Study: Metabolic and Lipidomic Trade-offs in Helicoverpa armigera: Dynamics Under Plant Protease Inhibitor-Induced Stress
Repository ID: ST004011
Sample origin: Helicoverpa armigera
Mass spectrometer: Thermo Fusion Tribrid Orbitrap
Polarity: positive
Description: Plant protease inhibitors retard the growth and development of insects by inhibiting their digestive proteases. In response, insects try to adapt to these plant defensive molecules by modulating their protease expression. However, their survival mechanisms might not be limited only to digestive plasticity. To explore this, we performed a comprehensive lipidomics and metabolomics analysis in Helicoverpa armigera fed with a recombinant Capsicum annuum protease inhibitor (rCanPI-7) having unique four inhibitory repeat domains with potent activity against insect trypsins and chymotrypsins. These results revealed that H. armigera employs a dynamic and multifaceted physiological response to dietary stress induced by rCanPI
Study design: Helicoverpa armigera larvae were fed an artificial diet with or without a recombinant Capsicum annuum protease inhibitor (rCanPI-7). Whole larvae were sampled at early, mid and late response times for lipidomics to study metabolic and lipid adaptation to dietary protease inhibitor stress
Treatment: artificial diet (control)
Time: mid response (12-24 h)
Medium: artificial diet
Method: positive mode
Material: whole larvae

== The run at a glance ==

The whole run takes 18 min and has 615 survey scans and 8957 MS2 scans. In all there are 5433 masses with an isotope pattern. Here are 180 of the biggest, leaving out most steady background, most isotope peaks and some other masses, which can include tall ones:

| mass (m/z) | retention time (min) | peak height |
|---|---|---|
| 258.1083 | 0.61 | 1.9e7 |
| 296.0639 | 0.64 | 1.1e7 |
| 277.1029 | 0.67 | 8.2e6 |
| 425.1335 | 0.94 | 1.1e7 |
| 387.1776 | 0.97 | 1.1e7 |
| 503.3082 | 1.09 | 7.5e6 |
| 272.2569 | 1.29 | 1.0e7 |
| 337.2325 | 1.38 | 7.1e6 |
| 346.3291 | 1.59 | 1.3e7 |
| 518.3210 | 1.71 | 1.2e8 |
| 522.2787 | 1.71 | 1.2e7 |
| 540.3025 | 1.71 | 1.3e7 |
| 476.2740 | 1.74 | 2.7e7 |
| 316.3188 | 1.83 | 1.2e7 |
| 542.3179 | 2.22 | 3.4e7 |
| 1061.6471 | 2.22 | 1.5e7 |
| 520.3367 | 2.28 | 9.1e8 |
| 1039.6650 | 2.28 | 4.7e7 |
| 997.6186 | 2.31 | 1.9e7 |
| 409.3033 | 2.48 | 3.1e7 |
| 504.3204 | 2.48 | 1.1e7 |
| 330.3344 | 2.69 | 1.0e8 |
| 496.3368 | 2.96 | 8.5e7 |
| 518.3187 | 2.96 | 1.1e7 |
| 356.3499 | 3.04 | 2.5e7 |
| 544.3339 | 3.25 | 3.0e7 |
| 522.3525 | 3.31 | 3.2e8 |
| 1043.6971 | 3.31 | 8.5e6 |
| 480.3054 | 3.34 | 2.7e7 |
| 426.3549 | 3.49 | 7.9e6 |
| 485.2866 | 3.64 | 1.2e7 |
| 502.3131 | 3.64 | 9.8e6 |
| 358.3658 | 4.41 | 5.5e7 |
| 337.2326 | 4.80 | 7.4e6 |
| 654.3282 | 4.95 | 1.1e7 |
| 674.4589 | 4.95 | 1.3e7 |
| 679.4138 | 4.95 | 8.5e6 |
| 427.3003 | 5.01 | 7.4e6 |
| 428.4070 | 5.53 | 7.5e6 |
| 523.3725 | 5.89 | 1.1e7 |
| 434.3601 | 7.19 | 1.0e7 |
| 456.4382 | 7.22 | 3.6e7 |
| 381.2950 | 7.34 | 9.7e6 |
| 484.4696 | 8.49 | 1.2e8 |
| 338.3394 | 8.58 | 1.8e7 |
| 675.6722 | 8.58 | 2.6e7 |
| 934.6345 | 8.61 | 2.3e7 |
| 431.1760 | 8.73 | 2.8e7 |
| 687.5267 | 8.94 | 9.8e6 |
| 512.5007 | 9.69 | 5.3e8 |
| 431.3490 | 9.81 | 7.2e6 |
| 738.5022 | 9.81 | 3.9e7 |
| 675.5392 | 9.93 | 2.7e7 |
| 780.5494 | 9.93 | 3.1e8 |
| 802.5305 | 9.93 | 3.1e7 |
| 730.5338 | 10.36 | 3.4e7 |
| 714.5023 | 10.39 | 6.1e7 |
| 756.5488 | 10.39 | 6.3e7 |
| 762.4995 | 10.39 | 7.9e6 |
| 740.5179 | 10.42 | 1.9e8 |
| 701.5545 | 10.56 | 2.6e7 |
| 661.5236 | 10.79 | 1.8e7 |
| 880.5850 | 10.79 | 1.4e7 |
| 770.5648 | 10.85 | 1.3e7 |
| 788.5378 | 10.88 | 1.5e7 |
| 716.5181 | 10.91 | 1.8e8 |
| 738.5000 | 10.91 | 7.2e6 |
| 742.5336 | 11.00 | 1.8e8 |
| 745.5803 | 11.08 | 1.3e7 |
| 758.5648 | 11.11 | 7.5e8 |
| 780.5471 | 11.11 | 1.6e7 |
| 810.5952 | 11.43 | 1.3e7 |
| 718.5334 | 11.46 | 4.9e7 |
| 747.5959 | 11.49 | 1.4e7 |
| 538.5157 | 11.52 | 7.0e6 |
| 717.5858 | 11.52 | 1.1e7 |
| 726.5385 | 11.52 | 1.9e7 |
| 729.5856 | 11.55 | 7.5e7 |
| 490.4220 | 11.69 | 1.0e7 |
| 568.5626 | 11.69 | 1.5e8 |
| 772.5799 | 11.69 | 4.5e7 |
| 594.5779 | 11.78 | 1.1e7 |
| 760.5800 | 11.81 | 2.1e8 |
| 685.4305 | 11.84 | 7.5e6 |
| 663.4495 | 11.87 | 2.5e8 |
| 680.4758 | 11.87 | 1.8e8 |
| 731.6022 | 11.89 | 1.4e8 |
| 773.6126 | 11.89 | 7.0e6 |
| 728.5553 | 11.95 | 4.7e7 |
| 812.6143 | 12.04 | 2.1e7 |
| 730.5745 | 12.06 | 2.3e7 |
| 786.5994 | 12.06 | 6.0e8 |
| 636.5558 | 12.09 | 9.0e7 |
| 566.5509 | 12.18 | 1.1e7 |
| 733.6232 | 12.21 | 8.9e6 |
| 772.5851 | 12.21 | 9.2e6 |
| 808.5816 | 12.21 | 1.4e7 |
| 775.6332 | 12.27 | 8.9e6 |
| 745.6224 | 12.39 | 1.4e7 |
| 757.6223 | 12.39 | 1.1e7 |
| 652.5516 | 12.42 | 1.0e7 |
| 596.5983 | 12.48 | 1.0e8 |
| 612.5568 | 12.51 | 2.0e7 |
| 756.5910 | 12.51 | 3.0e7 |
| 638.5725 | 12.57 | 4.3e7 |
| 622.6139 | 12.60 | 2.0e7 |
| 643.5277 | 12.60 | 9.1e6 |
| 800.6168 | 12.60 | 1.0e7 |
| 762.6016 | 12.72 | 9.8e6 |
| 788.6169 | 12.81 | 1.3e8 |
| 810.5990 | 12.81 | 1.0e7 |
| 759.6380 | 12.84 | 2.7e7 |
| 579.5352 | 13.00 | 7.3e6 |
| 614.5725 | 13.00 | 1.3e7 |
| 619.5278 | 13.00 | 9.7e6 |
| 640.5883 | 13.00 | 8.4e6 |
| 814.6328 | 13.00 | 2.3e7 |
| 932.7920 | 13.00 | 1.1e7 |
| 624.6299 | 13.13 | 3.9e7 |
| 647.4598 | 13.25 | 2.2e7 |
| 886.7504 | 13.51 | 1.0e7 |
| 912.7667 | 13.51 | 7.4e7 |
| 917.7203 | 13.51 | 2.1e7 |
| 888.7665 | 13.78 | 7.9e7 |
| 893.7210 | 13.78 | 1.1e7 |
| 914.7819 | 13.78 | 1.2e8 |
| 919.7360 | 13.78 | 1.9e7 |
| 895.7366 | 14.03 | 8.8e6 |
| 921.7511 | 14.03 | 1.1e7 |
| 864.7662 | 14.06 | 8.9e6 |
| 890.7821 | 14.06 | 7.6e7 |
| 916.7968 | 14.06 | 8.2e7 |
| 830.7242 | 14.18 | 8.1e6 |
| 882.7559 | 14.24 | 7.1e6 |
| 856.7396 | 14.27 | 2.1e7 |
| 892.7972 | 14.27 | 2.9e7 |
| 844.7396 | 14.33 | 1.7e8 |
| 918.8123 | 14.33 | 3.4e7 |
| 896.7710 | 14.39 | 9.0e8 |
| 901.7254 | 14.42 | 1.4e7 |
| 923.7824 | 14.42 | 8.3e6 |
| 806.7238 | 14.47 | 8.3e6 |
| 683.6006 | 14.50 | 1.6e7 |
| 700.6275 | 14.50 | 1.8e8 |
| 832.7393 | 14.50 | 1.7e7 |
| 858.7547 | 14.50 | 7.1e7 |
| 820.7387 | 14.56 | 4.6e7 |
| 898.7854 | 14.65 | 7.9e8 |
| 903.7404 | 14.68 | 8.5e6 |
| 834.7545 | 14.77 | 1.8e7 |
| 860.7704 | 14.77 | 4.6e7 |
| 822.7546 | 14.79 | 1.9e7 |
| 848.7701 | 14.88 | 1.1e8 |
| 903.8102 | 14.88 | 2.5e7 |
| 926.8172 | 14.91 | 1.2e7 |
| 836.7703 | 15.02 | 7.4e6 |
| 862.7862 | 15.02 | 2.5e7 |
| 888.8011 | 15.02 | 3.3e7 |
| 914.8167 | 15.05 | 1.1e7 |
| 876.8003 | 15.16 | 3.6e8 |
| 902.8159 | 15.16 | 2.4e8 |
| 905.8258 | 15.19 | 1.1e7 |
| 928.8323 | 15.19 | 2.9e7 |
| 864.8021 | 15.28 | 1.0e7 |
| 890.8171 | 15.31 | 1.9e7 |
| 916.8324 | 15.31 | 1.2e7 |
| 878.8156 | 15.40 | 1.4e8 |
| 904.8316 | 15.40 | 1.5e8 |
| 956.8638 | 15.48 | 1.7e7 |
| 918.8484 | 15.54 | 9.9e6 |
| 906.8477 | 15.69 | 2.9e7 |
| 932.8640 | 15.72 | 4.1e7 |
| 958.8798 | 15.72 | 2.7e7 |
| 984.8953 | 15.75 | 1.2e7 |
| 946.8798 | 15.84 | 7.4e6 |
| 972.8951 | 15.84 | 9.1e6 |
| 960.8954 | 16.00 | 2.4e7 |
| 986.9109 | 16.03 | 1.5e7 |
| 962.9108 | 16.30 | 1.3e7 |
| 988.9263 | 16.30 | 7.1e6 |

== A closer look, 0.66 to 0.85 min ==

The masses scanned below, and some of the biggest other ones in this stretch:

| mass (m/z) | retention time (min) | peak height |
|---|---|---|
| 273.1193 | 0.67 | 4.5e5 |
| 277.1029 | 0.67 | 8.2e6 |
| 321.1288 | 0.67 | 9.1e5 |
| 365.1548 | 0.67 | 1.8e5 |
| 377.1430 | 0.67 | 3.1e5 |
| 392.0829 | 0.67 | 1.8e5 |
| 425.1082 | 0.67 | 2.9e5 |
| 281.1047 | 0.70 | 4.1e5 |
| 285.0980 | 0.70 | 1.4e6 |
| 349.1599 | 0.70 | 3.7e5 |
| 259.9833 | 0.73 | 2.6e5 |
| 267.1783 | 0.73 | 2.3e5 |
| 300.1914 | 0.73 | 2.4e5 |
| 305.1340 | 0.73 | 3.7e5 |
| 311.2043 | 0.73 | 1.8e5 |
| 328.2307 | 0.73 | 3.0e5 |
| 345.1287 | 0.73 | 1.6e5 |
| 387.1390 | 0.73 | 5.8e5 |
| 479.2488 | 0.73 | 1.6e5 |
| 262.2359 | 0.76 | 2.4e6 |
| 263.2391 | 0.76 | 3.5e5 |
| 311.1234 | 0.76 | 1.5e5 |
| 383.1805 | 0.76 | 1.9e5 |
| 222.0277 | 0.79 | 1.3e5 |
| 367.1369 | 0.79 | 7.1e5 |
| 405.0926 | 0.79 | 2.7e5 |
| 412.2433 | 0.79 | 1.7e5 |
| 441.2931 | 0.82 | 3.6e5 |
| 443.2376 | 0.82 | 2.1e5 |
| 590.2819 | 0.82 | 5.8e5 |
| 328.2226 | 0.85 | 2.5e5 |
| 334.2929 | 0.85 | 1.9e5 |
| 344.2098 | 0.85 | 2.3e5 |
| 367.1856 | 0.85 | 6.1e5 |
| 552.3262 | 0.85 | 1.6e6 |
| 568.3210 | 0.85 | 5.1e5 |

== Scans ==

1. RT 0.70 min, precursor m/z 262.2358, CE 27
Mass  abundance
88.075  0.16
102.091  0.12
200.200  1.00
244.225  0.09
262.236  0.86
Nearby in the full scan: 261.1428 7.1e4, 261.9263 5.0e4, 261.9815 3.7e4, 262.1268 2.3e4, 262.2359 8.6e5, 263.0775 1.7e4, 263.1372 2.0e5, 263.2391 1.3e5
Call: [M+H]+ of C14H31NO3; best candidate, uncertain: 2-[2-(2-hydroxyethoxy)ethyl-octylamino]ethanol, CCCCCCCCN(CCO)CCOCCO.
Peak assignments: 88.075: C4H10NO+; 102.091: C5H12NO+; 200.200: C12H26NO+ (loss of C2H6O2); 244.225: C14H30NO2+ (loss of H2O); 262.236: precursor
Possible structures for C14H31NO3 [M+H]+ (probability): 0.70 2-[2-(2-hydroxyethoxy)ethyl-octylamino]ethanol, CCCCCCCCN(CCO)CCOCCO; 0.30 none of these

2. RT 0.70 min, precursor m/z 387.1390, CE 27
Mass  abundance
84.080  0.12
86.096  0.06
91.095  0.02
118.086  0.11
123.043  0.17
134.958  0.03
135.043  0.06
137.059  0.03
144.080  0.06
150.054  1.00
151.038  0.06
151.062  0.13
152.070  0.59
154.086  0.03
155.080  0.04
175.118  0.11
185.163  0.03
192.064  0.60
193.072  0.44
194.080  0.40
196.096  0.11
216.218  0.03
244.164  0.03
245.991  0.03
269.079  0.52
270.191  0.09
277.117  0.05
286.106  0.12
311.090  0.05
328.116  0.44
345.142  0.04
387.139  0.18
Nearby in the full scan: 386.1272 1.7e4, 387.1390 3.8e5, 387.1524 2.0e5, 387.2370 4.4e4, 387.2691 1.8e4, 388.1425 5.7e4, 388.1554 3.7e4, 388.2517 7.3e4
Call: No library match. No confident formula. Small ions: 118.086 C5H12NO2+, 86.096 C5H12N+, 84.080 C5H10N+.

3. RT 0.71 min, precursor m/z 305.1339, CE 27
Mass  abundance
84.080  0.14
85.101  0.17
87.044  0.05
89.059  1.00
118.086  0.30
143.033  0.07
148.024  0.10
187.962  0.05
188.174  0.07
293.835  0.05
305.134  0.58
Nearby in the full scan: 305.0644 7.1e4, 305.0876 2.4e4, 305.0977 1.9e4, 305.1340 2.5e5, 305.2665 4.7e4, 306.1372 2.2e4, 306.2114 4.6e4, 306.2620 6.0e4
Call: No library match. Tentative formulas, best first: C12H21N2O7+ 0.46. Small ions: 118.086 C5H12NO2+, 89.059 C4H9O2+, 87.044 C4H7O2+, 85.101 C6H13+, 84.080 C5H10N+. Often a marker: 89.059 (polyethylene glycol unit); isomers are possible.

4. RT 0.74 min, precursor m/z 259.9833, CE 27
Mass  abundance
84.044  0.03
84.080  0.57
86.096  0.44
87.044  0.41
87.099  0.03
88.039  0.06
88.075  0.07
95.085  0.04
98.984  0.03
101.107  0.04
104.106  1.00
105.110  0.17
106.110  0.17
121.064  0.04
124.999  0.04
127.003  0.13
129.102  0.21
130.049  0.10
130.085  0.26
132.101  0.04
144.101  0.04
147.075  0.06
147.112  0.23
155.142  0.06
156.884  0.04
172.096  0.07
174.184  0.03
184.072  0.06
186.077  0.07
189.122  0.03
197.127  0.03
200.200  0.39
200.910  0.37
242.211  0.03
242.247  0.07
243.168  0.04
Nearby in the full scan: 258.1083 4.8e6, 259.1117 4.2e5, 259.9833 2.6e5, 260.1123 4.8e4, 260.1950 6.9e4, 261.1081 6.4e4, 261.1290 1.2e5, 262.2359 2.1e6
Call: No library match. No confident formula. Mass differences fit C3H9N to 200.910.

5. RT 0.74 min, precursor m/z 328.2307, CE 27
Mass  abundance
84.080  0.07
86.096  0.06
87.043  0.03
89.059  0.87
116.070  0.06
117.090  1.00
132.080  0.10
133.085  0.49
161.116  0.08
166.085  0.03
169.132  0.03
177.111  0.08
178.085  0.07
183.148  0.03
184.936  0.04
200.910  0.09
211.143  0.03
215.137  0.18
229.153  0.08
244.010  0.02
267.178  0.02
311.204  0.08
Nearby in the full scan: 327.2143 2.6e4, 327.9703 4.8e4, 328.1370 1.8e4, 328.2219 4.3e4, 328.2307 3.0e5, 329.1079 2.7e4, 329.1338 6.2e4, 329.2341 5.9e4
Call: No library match. No confident formula. Small ions: 116.070 C5H10NO2+, 89.059 C4H9O2+, 86.096 C5H12N+, 84.080 C5H10N+. Often a marker: 89.059 (polyethylene glycol unit); isomers are possible.

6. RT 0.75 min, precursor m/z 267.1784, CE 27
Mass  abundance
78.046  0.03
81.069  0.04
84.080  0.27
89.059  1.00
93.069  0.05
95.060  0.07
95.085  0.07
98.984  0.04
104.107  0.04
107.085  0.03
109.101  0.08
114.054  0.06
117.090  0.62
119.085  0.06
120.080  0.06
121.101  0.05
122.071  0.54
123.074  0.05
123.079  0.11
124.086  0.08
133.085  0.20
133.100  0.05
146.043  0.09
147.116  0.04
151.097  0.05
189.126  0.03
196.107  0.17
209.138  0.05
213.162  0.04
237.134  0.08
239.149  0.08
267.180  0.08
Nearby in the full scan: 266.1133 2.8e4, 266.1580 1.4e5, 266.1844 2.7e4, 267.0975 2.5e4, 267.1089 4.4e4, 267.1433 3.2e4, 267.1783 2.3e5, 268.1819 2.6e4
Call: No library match. No confident formula. Small ions: 89.059 C4H9O2+, 84.080 C5H10N+. Often a marker: 89.059 (polyethylene glycol unit), 84.080 (lysine or pipecolate immonium); isomers are possible.

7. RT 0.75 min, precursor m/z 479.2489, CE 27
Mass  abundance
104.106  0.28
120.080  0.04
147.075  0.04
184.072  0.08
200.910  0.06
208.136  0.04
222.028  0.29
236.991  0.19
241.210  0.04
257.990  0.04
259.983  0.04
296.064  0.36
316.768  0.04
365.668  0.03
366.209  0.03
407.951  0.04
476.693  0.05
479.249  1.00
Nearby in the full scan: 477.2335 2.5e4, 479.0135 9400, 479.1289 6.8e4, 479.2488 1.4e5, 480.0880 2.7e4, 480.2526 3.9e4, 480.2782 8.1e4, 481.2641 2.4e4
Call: Best ion formula, uncertain: C23H40KN2O6+. Another ion of the same compound would help confirm this.
Peak assignments: 104.106: C5H14NO+; 120.080: C8H10N+; 147.075: C5H11N2O3+; 479.249: precursor

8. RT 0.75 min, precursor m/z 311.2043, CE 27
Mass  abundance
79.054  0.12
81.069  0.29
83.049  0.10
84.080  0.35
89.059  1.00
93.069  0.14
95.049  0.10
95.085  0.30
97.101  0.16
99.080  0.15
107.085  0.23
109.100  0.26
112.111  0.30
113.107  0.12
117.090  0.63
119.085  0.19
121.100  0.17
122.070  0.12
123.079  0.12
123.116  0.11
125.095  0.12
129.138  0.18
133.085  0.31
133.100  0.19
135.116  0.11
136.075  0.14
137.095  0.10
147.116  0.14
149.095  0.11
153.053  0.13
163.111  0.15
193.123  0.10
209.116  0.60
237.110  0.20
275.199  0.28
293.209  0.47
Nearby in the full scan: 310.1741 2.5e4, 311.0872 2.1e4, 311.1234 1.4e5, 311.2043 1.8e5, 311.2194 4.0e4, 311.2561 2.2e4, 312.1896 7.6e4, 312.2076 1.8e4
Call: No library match. No confident formula. Small ions: 129.138 C7H17N2+, 113.107 C6H13N2+, 112.111 C7H14N+, 97.101 C7H13+, 89.059 C4H9O2+, 84.080 C5H10N+. Often a marker: 89.059 (polyethylene glycol unit), 84.080 (lysine or pipecolate immonium); isomers are possible. The spectrum may be mixed.

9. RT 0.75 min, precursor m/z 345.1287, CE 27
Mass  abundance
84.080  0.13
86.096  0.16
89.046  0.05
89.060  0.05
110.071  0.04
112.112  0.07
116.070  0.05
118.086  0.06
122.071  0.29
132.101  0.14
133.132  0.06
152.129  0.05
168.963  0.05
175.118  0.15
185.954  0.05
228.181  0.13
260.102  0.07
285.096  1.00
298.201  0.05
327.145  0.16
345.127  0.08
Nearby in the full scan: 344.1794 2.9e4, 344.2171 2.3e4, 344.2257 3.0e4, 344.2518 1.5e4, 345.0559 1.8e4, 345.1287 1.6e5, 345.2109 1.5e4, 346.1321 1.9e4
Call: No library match. Tentative formulas, best first: C15H25N2O3S2+ 0.14. Small ions: 133.132 C6H17N2O+, 118.086 C5H12NO2+, 116.070 C5H10NO2+, 112.112 C7H14N+, 89.060 C4H9O2+, 86.096 C5H12N+, 84.080 C5H10N+. Often a marker: 86.096 (leucine or isoleucine immonium); isomers are possible.

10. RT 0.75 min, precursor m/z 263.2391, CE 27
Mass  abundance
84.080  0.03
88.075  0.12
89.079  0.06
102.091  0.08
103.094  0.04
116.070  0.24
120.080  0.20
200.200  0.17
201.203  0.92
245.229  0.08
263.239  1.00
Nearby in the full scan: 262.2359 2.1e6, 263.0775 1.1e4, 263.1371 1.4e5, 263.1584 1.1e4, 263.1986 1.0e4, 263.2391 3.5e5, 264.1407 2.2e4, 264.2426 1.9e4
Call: The ion is C14H32NO3+. What was isolated is the M+1 isotope of that ion.

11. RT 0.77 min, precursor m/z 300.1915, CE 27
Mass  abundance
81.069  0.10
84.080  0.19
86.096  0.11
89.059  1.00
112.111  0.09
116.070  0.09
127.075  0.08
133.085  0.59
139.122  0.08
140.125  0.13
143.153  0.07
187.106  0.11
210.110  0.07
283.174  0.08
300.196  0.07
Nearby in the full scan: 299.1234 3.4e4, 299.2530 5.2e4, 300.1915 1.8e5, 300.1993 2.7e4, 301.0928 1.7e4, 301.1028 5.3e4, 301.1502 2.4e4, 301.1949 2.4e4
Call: Appears at about the same time as scan 1, and the two masses fit one molecule, C14H31NO3, as [M+H]+ there and [M+K]+ here. From this scan alone: Best ion formula, uncertain: C14H26N3O4+. This scan alone may not settle the call.
Peak assignments: 81.069: C6H9+; 84.080: C5H10N+; 86.096: C5H12N+; 112.111: C7H14N+; 116.070: C5H10NO2+; 127.075: C7H11O2+; 139.122: C8H15N2+; 143.153: C8H19N2+; 187.106: C8H15N2O3+; 210.110: C11H16NO3+ (loss of C3H10N2O)

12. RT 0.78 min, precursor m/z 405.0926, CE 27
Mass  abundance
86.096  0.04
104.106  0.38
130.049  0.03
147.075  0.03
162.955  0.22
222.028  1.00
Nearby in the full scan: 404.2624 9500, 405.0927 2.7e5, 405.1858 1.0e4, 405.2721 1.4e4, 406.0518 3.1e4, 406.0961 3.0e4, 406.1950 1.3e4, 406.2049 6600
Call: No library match. No confident formula. Small ions: 104.106 C5H14NO+. Often a marker: 104.106 (choline); isomers are possible.

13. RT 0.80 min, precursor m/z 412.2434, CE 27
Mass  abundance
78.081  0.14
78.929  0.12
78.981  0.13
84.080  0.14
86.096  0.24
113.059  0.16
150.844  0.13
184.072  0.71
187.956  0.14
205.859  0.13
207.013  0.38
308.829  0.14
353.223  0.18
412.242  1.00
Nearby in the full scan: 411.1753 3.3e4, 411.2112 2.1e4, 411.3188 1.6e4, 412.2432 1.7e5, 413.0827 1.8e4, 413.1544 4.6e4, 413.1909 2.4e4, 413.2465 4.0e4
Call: The ion is C18H39NO7P+. This scan alone may not settle the call.
Peak assignments: 84.080: C5H10N+; 86.096: C5H12N+; 113.059: C6H9O2+; 184.072: C5H15NO4P+; 412.242: precursor

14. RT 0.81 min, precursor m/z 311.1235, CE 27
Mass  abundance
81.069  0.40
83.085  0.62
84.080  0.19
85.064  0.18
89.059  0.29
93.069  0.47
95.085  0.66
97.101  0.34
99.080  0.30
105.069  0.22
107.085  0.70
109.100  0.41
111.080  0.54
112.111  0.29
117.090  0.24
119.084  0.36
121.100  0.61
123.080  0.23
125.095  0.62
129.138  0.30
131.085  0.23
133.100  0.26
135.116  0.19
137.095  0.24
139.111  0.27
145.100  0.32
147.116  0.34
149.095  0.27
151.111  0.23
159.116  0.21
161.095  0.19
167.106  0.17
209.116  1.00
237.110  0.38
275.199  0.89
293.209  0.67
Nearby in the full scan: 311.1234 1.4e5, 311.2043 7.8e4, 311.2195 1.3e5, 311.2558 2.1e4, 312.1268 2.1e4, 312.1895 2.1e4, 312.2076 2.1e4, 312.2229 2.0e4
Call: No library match. No confident formula. Small ions: 129.138 C7H17N2+, 112.111 C7H14N+, 97.101 C7H13+, 89.059 C4H9O2+, 84.080 C5H10N+, 83.085 C6H11+. Often a marker: 89.059 (polyethylene glycol unit), 84.080 (lysine or pipecolate immonium); isomers are possible. The spectrum may be mixed.

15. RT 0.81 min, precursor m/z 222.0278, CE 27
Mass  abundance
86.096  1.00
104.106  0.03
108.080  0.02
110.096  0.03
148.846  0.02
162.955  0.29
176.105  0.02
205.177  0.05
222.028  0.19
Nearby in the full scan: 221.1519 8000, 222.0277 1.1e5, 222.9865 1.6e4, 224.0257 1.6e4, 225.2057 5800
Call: Likely Phosphocholine, C[N+](C)(C)CCOP(=O)([O-])O (C5H14NO4P, [M+K]+).
Peak assignments: 86.096: C5H12N+; 162.955: C2H5KO4P+ (loss of C3H9N); 222.028: precursor
Possible structures for C5H14NO4P [M+K]+ (probability): 0.89 Phosphocholine, C[N+](C)(C)CCOP(=O)([O-])O; 0.11 none of these

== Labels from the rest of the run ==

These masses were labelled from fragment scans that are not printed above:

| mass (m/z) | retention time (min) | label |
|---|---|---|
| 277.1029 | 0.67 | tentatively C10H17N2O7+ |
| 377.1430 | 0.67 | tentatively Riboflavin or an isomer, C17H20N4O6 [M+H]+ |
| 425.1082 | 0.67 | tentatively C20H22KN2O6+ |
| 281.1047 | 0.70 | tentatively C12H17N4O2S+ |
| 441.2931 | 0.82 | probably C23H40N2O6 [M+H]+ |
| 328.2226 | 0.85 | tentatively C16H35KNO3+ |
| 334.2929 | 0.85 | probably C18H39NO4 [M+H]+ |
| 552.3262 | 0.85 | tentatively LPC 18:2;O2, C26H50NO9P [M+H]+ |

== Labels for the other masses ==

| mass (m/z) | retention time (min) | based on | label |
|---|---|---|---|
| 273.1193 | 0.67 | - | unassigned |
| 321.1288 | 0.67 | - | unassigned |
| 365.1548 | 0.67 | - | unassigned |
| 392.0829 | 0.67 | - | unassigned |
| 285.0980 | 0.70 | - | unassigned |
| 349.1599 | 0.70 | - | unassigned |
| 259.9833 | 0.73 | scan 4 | unassigned |
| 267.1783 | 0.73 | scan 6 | unassigned |
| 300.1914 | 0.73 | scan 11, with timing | tentatively C14H26N3O4+, though it may just be [M+K]+ of the molecule that gives 262.2359 (C14H31NO3), usually a lab contaminant |
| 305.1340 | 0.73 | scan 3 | unassigned |
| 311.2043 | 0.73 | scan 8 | unassigned |
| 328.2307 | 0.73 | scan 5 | unassigned |
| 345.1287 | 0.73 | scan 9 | unassigned |
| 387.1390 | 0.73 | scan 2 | unassigned |
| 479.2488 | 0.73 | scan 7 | tentatively C23H40KN2O6+ |
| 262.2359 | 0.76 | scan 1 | tentatively 2-[2-(2-hydroxyethoxy)ethyl-octylamino]ethanol, C14H31NO3 [M+H]+, usually a lab contaminant |
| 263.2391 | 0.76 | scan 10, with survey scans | probably an isotope peak of 262.2359 |
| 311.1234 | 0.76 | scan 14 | unassigned |
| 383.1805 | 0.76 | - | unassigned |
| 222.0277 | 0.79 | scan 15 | likely Phosphocholine, C5H14NO4P [M+K]+ |
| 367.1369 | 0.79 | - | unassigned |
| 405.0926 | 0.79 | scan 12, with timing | probably [2M+K]+ of the molecule that gives 222.0277 (likely Phosphocholine) |
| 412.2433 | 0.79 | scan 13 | probably C18H39NO7P+ |
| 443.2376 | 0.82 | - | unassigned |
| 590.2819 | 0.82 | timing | probably [M+K]+ of the molecule that gives 552.3262 (tentatively LPC 18:2;O2) |
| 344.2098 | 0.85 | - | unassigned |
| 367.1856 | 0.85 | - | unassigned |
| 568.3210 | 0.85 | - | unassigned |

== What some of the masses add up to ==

- At 0.79 min, 2 masses probably come from one molecule, likely Phosphocholine (C5H14NO4P): 222.0277 [M+K]+ and 405.0926 [2M+K]+.
- At 0.85 min, 2 masses probably come from one molecule, tentatively LPC 18:2;O2 (C26H50NO9P): 552.3262 [M+H]+ and 590.2819 [M+K]+.